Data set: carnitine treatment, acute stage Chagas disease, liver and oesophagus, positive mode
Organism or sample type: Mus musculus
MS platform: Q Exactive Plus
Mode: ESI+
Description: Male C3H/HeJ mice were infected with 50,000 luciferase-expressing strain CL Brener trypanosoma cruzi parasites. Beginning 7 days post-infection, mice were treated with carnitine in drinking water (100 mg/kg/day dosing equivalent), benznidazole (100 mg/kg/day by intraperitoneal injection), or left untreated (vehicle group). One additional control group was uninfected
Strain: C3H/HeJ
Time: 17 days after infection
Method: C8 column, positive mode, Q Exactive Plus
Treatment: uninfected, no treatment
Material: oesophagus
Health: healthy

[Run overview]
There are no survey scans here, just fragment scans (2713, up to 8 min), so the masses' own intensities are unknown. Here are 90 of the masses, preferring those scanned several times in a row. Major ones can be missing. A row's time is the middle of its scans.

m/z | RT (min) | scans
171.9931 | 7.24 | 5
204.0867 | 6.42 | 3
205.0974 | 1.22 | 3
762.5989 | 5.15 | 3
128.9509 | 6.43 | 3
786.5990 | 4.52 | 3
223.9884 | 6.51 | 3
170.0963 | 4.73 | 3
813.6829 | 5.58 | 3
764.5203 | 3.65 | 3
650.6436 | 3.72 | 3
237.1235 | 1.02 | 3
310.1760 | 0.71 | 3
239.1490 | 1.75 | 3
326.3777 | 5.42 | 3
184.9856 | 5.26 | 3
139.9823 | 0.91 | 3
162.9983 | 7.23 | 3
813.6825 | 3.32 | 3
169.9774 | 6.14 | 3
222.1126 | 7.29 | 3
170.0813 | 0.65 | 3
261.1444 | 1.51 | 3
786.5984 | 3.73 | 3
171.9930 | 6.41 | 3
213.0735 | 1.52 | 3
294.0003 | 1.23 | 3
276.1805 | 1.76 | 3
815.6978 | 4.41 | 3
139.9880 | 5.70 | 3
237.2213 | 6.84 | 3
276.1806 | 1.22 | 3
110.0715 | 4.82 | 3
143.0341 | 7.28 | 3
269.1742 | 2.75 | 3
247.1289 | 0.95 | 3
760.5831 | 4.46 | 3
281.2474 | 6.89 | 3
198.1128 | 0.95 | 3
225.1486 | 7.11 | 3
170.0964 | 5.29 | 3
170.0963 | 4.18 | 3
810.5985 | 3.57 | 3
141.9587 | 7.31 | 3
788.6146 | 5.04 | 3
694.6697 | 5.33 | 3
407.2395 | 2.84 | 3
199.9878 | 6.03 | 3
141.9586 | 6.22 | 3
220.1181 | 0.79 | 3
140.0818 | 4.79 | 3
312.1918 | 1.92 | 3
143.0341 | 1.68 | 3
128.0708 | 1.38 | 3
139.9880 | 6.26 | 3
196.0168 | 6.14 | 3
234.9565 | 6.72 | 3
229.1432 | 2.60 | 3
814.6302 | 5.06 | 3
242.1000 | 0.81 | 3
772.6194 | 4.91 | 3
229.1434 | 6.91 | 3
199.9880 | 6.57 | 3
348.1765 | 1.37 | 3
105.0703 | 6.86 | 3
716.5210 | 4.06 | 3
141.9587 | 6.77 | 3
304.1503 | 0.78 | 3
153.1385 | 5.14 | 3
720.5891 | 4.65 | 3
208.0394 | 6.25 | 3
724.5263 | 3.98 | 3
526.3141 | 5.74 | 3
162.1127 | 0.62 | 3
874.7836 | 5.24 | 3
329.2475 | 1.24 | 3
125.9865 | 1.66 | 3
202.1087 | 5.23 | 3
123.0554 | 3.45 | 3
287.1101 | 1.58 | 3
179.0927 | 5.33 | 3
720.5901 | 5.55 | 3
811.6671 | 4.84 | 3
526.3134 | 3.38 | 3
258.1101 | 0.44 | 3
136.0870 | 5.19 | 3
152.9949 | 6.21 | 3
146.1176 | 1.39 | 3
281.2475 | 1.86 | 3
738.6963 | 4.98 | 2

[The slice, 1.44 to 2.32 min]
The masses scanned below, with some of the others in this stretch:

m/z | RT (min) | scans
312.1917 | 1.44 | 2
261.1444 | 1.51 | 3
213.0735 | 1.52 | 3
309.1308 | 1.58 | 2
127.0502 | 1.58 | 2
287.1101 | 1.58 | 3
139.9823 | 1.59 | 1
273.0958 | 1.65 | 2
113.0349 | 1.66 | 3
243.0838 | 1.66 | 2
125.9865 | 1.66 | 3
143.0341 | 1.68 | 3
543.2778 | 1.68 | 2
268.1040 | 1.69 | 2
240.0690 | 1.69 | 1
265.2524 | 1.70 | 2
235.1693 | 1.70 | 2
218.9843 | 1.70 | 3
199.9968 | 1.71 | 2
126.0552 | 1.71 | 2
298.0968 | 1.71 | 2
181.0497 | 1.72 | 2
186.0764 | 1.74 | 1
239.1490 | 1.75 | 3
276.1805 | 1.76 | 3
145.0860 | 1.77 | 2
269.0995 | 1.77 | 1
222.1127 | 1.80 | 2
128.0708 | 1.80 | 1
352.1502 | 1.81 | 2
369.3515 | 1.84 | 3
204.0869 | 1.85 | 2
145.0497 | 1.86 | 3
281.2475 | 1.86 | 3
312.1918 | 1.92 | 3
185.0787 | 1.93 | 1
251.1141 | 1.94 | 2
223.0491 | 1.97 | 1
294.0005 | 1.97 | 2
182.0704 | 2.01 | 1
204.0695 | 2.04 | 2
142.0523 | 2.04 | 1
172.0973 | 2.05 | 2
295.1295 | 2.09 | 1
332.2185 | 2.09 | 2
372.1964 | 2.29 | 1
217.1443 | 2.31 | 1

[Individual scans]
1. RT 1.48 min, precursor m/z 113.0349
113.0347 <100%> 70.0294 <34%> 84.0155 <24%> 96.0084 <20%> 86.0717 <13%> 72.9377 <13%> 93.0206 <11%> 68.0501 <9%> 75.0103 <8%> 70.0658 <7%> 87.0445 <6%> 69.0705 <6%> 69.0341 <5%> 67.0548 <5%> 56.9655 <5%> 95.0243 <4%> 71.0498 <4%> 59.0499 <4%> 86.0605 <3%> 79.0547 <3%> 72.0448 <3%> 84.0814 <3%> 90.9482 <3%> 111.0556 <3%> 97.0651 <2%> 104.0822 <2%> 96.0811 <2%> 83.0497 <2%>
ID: Tentatively Uracil, O=c1cc[nH]c(=O)[nH]1 (C4H4N2O2, [M+H]+).

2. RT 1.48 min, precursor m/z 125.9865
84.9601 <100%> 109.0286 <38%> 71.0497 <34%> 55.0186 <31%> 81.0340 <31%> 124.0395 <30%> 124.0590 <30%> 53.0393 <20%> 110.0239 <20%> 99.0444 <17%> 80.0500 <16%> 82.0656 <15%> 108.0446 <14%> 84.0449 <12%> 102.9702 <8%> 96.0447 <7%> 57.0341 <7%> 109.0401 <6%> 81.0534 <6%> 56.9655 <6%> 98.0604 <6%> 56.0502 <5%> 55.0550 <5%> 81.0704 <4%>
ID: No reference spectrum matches. No confident formula.

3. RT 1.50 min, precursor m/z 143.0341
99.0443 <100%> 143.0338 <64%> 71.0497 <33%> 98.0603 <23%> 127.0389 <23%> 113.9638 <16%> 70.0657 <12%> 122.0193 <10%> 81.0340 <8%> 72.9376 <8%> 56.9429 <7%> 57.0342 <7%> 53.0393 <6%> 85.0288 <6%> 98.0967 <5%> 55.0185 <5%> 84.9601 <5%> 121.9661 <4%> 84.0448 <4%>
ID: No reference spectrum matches. No confident formula. Neutral losses: CO2 to 99.0443. By mass alone: 99.0443 C5H7O2+, 85.0288 C4H5O2+, 81.0340 C5H5O+, 71.0497 C4H7O+, 57.0342 C3H5O+, 55.0185 C3H3O+, 53.0393 C4H5+.

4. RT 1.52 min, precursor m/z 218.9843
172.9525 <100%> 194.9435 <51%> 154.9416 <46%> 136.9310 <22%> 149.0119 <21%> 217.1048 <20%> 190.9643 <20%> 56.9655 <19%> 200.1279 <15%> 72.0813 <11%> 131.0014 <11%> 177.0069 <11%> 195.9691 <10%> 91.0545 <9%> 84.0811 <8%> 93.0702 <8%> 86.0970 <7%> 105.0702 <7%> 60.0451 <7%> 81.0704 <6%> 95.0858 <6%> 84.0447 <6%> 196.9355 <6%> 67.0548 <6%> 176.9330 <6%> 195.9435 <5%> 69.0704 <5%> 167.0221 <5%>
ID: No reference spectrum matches. No confident formula.

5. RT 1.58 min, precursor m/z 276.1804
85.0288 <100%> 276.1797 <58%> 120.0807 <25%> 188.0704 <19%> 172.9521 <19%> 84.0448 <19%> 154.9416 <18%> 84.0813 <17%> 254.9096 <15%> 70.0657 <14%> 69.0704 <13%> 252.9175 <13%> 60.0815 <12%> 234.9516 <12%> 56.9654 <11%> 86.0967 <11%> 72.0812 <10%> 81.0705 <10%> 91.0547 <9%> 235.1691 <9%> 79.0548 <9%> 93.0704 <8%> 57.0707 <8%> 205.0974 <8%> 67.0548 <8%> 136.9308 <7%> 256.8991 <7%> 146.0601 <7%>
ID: Fragments are those of a acylcarnitine. Mass fits CAR 6:0;O, C13H25NO5, as [M+H]+.
Fragment ions: 57.0707 C4H9+; 60.0815 C3H10N+; 67.0548 C5H7+; 69.0704 C5H9+; 70.0657 C4H8N+; 72.0812 C4H10N+; 79.0548 C6H7+; 81.0705 C6H9+; 84.0448 C4H6NO+; 84.0813 C5H10N+; 85.0288 C4H5O2+; 86.0967 C5H12N+; 91.0547 C7H7+; 93.0704 C7H9+; 120.0807 C8H10N+; 146.0601 C9H8NO+; 276.1797 C13H26NO5+ (precursor)

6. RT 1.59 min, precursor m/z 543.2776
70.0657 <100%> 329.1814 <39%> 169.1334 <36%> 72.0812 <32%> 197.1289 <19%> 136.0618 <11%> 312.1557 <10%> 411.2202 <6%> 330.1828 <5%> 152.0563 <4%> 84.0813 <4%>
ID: C23H39N6O9+; most likely C23H38N6O9 as [M+H]+. No structure assigned. Estimated probability 0.98. Likely class: Polypeptides.
Fragment ions: 70.0657 C4H8N+; 72.0812 C4H10N+; 84.0813 C5H10N+; 169.1334 C9H17N2O+; 197.1289 C10H17N2O2+; 312.1557 C14H22N3O5+; 411.2202 C14H31N6O8+
Chance of each structure for C23H38N6O9 [M+H]+: 0.20 CC(C)C(N)C(=O)NC(CC(=O)O)C(=O)N1CCCC1C(=O)NC(C(=O)NC(CC(N)=O)C(=O)O)C(C)C (in silico); 0.80 not listed

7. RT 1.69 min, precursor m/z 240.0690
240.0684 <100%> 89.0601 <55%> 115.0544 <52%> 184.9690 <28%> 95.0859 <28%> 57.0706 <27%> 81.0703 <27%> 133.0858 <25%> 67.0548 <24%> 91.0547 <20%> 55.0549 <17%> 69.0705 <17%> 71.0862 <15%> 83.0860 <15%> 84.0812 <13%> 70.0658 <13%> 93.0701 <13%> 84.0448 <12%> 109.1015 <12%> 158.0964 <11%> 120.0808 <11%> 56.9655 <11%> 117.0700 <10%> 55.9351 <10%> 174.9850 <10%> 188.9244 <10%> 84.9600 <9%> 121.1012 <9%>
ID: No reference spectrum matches. No confident formula. By mass alone: 158.0964 C11H12N+, 121.1012 C9H13+, 120.0808 C8H10N+, 117.0700 C9H9+, 115.0544 C9H7+, 109.1015 C8H13+, 95.0859 C7H11+, 93.0701 C7H9+, 91.0547 C7H7+, 89.0601 C4H9O2+, 84.0812 C5H10N+, 84.0448 C4H6NO+, 83.0860 C6H11+, 81.0703 C6H9+, 71.0862 C5H11+, 70.0658 C4H8N+, 69.0705 C5H9+, 67.0548 C5H7+, 57.0706 C4H9+, 55.0549 C4H7+.

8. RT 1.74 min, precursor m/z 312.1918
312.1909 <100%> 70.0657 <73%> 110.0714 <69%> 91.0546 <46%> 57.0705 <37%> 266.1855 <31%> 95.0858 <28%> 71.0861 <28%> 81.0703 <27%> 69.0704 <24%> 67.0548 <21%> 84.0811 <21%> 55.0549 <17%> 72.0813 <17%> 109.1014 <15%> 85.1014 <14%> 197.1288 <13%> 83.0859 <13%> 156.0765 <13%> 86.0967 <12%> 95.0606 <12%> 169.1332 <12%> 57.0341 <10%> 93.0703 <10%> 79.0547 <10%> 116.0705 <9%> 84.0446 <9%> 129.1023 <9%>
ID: C15H26N3O4+; most likely C15H25N3O4 as [M+H]+. No structure assigned. Estimated probability 0.79.
Fragment ions: 55.0549 C4H7+; 57.0341 C3H5O+; 57.0705 C4H9+; 67.0548 C5H7+; 69.0704 C5H9+; 70.0657 C4H8N+; 71.0861 C5H11+; 72.0813 C4H10N+; 79.0547 C6H7+; 81.0703 C6H9+; 83.0859 C6H11+; 84.0446 C4H6NO+; 84.0811 C5H10N+; 85.1014 C6H13+; 86.0967 C5H12N+; 91.0546 C7H7+; 93.0703 C7H9+; 95.0606 C5H7N2+; 95.0858 C7H11+; 109.1014 C8H13+; 110.0714 C5H8N3+; 116.0705 C5H10NO2+; 129.1023 C6H13N2O+; 156.0765 C6H10N3O2+; 169.1332 C9H17N2O+; 197.1288 C10H17N2O2+; 312.1909 C15H26N3O4+ (precursor)
Chance of each structure for C15H25N3O4 [M+H]+: 0.07 O=C(CCCCCCCCO)NC(Cc1cnc[nH]1)C(=O)O (in silico); 0.06 CCCCCCCC(O)C(=O)NC(Cc1cnc[nH]1)C(=O)O (in silico); 0.87 not listed

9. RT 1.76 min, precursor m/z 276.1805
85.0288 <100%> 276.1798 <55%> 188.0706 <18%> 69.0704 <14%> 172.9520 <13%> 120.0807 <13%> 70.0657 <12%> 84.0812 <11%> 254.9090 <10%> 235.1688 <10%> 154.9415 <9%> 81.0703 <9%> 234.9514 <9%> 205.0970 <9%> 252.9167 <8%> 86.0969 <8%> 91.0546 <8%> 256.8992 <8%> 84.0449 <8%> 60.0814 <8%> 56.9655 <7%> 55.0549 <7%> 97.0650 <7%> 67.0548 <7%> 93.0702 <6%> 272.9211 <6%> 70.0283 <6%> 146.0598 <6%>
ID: Fragments are those of a acylcarnitine. Mass fits CAR 6:0;O, C13H25NO5, as [M+H]+.
Fragment ions: 55.0549 C4H7+; 60.0814 C3H10N+; 67.0548 C5H7+; 69.0704 C5H9+; 70.0283 C3H4NO+; 70.0657 C4H8N+; 81.0703 C6H9+; 84.0449 C4H6NO+; 84.0812 C5H10N+; 85.0288 C4H5O2+; 86.0969 C5H12N+; 91.0546 C7H7+; 93.0702 C7H9+; 97.0650 C6H9O+; 120.0807 C8H10N+; 146.0598 C9H8NO+; 276.1798 C13H26NO5+ (precursor)

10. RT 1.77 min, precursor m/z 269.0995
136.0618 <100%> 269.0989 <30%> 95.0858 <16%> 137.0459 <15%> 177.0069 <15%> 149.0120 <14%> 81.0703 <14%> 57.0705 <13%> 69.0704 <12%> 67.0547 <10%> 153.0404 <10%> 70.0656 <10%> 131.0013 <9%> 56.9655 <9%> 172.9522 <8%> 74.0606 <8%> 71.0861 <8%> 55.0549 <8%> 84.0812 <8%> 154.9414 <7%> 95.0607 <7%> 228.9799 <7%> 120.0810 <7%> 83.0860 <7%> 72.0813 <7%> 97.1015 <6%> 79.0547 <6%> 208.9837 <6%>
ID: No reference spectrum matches. No confident formula. By mass alone: 120.0810 C8H10N+, 97.1015 C7H13+, 95.0858 C7H11+, 95.0607 C5H7N2+, 84.0812 C5H10N+, 83.0860 C6H11+, 81.0703 C6H9+, 79.0547 C6H7+, 74.0606 C3H8NO+, 72.0813 C4H10N+, 71.0861 C5H11+, 70.0656 C4H8N+, 69.0704 C5H9+, 67.0547 C5H7+, 57.0705 C4H9+, 55.0549 C4H7+.

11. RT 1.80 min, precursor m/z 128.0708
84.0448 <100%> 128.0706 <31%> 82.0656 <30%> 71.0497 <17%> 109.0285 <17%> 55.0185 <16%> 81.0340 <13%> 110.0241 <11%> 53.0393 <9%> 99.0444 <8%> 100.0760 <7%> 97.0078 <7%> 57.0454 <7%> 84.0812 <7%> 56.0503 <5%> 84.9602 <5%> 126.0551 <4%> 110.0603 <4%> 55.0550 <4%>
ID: The ion is C6H10NO2+. Estimated probability 1.00.
Fragment ions: 53.0393 C4H5+ (C2H5NO2 lost); 55.0185 C3H3O+ (C3H7NO lost); 55.0550 C4H7+ (C2H3NO2 lost); 56.0503 C3H6N+ (C3H4O2 lost); 71.0497 C4H7O+ (C2H3NO lost); 81.0340 C5H5O+ (CH5NO lost); 82.0656 C5H8N+ (CH2O2 lost); 84.0448 C4H6NO+ (C2H4O lost); 84.0812 C5H10N+ (CO2 lost); 99.0444 C5H7O2+ (CH3N lost); 100.0760 C5H10NO+ (CO lost); 110.0603 C6H8NO+ (H2O lost); 128.0706 C6H10NO2+ (precursor)

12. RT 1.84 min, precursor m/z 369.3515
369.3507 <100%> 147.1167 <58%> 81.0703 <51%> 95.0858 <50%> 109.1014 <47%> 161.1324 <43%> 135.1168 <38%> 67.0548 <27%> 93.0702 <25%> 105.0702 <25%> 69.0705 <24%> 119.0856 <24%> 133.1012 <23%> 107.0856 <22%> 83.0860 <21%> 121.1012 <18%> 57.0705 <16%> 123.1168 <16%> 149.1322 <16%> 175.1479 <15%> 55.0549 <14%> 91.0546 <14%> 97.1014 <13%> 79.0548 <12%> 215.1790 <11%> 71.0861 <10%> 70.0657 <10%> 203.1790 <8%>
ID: Precursor ion composition C27H45+; no structure assigned.
Fragment ions: 55.0549 C4H7+; 57.0705 C4H9+; 67.0548 C5H7+; 69.0705 C5H9+; 71.0861 C5H11+; 79.0548 C6H7+; 81.0703 C6H9+; 83.0860 C6H11+; 91.0546 C7H7+; 93.0702 C7H9+; 95.0858 C7H11+; 97.1014 C7H13+; 105.0702 C8H9+; 107.0856 C8H11+; 109.1014 C8H13+; 119.0856 C9H11+; 121.1012 C9H13+; 123.1168 C9H15+; 133.1012 C10H13+; 135.1168 C10H15+; 147.1167 C11H15+; 149.1322 C11H17+; 161.1324 C12H17+; 175.1479 C13H19+; 203.1790 C15H23+; 215.1790 C16H23+; 369.3507 C27H45+ (precursor)

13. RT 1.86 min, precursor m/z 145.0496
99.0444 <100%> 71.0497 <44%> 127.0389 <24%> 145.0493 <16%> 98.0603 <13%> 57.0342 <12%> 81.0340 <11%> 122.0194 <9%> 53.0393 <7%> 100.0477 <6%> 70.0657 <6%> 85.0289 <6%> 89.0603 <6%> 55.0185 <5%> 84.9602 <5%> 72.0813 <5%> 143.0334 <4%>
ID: The ion is C6H9O4+. Estimated probability 1.00.
Fragment ions: 53.0393 C4H5+ (C2H4O4 lost); 55.0185 C3H3O+ (C3H6O3 lost); 57.0342 C3H5O+ (C3H4O3 lost); 71.0497 C4H7O+ (C2H2O3 lost); 81.0340 C5H5O+ (CH2O2 + H2O lost); 85.0289 C4H5O2+ (C2H4O2 lost); 89.0603 C4H9O2+ (C2O2 lost); 99.0444 C5H7O2+ (CH2O2 lost); 127.0389 C6H7O3+ (H2O lost); 145.0493 C6H9O4+ (precursor)

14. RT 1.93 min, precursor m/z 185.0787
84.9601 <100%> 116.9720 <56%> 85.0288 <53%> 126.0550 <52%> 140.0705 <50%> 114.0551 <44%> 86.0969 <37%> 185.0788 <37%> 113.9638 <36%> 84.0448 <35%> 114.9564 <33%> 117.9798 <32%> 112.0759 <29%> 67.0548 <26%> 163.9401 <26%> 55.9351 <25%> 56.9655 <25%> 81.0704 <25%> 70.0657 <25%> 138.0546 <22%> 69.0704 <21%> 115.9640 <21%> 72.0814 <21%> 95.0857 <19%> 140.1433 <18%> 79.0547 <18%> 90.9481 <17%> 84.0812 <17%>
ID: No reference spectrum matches. No confident formula. By mass alone: 114.0551 C5H8NO2+, 112.0759 C6H10NO+, 69.0704 C5H9+.

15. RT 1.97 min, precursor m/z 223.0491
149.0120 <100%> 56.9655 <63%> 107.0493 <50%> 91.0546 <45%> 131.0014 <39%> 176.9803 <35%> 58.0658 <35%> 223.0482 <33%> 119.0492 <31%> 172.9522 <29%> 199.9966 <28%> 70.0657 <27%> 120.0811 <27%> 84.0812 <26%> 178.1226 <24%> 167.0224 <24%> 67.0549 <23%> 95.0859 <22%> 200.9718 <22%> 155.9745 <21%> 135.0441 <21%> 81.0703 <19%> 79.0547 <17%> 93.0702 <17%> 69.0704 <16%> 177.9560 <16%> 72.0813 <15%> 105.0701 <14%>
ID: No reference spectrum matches. No confident formula. By mass alone: 107.0493 C7H7O+, 91.0546 C7H7+, 84.0812 C5H10N+, 72.0813 C4H10N+, 70.0657 C4H8N+, 69.0704 C5H9+, 67.0549 C5H7+, 58.0658 C3H8N+.

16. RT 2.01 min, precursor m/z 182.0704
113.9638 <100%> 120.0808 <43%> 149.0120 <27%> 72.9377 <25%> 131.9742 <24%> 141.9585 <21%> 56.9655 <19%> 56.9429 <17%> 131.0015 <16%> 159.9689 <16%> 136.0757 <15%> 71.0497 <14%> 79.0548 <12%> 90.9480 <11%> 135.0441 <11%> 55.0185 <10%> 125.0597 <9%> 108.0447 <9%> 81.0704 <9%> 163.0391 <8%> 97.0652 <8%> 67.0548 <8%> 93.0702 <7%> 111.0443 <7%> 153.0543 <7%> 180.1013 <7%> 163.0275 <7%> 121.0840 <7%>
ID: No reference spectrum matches. No confident formula. By mass alone: 111.0443 C6H7O2+, 108.0447 C6H6NO+, 79.0548 C6H7+, 71.0497 C4H7O+.

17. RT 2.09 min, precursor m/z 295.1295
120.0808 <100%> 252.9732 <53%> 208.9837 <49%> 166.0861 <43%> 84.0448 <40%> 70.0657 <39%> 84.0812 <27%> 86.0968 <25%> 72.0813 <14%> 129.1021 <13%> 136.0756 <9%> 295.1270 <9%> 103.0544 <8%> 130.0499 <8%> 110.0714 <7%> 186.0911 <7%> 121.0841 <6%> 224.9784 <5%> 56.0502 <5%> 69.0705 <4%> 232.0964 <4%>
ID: Tentatively Glutamylphenylalanine, NC(CCC(=O)NC(Cc1ccccc1)C(=O)O)C(=O)O (C14H18N2O5, [M+H]+). Estimated probability 0.56. Likely class: Carboxylic acids and derivatives.
Fragment ions: 56.0502 C3H6N+; 69.0705 C5H9+; 70.0657 C4H8N+; 72.0813 C4H10N+; 84.0448 C4H6NO+; 84.0812 C5H10N+; 86.0968 C5H12N+; 103.0544 C8H7+; 120.0808 C8H10N+; 129.1021 C6H13N2O+; 130.0499 C5H8NO3+; 136.0756 C8H10NO+; 166.0861 C9H12NO2+; 186.0911 C12H12NO+; 232.0964 C13H14NO3+ (CH5NO2 lost); 295.1270 C14H19N2O5+ (precursor)
Chance of each structure for C14H18N2O5 [M+H]+: 0.56 Glutamylphenylalanine, NC(CCC(=O)NC(Cc1ccccc1)C(=O)O)C(=O)O; 0.44 not listed

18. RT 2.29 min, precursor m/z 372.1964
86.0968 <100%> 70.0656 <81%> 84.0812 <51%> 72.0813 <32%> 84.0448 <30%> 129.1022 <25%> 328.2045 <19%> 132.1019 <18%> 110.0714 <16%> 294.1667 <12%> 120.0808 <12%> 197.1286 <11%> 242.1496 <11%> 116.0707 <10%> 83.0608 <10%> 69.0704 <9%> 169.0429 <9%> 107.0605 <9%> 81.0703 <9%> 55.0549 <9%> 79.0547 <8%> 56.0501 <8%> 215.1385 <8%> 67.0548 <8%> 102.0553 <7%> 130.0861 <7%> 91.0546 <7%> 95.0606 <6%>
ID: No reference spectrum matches. No confident formula. By mass alone: 120.0808 C8H10N+, 116.0707 C5H10NO2+, 110.0714 C5H8N3+, 107.0605 C6H7N2+, 102.0553 C4H8NO2+, 95.0606 C5H7N2+, 91.0546 C7H7+, 86.0968 C5H12N+, 84.0812 C5H10N+, 84.0448 C4H6NO+, 83.0608 C4H7N2+, 81.0703 C6H9+, 79.0547 C6H7+, 72.0813 C4H10N+, 70.0656 C4H8N+, 69.0704 C5H9+, 67.0548 C5H7+, 56.0501 C3H6N+, 55.0549 C4H7+.

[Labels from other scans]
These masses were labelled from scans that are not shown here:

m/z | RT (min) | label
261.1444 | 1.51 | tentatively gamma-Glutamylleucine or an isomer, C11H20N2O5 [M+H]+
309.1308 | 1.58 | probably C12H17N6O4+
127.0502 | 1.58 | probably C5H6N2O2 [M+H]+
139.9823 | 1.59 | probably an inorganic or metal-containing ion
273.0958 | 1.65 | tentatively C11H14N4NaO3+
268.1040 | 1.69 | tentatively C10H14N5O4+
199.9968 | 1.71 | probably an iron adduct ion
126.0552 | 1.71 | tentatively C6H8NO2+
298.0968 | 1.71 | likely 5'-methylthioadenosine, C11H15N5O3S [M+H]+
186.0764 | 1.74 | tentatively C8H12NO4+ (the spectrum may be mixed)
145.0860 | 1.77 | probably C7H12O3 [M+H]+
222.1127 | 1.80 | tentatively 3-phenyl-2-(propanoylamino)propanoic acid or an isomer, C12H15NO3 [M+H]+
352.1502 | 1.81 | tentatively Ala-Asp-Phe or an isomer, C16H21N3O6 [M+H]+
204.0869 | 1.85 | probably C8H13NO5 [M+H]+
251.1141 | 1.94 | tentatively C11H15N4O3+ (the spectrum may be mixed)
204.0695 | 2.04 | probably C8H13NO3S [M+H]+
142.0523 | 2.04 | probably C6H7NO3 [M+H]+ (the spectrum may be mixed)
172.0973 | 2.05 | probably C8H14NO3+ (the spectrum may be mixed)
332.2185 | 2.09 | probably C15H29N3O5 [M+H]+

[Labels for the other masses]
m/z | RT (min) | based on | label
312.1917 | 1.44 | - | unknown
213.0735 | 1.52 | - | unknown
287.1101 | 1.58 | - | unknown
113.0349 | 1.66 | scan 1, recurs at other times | tentatively Uracil, C4H4N2O2 [M+H]+ (perhaps background, or a peak's tail)
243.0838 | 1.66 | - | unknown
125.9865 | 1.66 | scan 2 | unknown
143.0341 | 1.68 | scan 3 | unknown
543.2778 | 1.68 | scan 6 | probably C23H38N6O9 [M+H]+
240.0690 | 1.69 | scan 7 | unknown
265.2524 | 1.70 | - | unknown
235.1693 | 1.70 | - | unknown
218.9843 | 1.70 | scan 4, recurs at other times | unknown (perhaps background, or a peak's tail)
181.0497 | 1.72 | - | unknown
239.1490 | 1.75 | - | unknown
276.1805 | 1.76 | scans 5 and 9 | CAR 6:0;O, C13H25NO5 [M+H]+
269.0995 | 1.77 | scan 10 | unknown
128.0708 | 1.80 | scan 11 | C6H10NO2+
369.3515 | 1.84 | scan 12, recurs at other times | C27H45+ (perhaps background, or a peak's tail)
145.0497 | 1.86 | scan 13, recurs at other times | C6H9O4+ (perhaps background, or a peak's tail)
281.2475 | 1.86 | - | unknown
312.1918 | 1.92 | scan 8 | probably C15H25N3O4 [M+H]+
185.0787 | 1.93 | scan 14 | unknown
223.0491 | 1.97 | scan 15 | unknown
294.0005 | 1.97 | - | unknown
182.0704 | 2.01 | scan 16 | unknown
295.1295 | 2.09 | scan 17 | tentatively Glutamylphenylalanine, C14H18N2O5 [M+H]+
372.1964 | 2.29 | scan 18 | unknown
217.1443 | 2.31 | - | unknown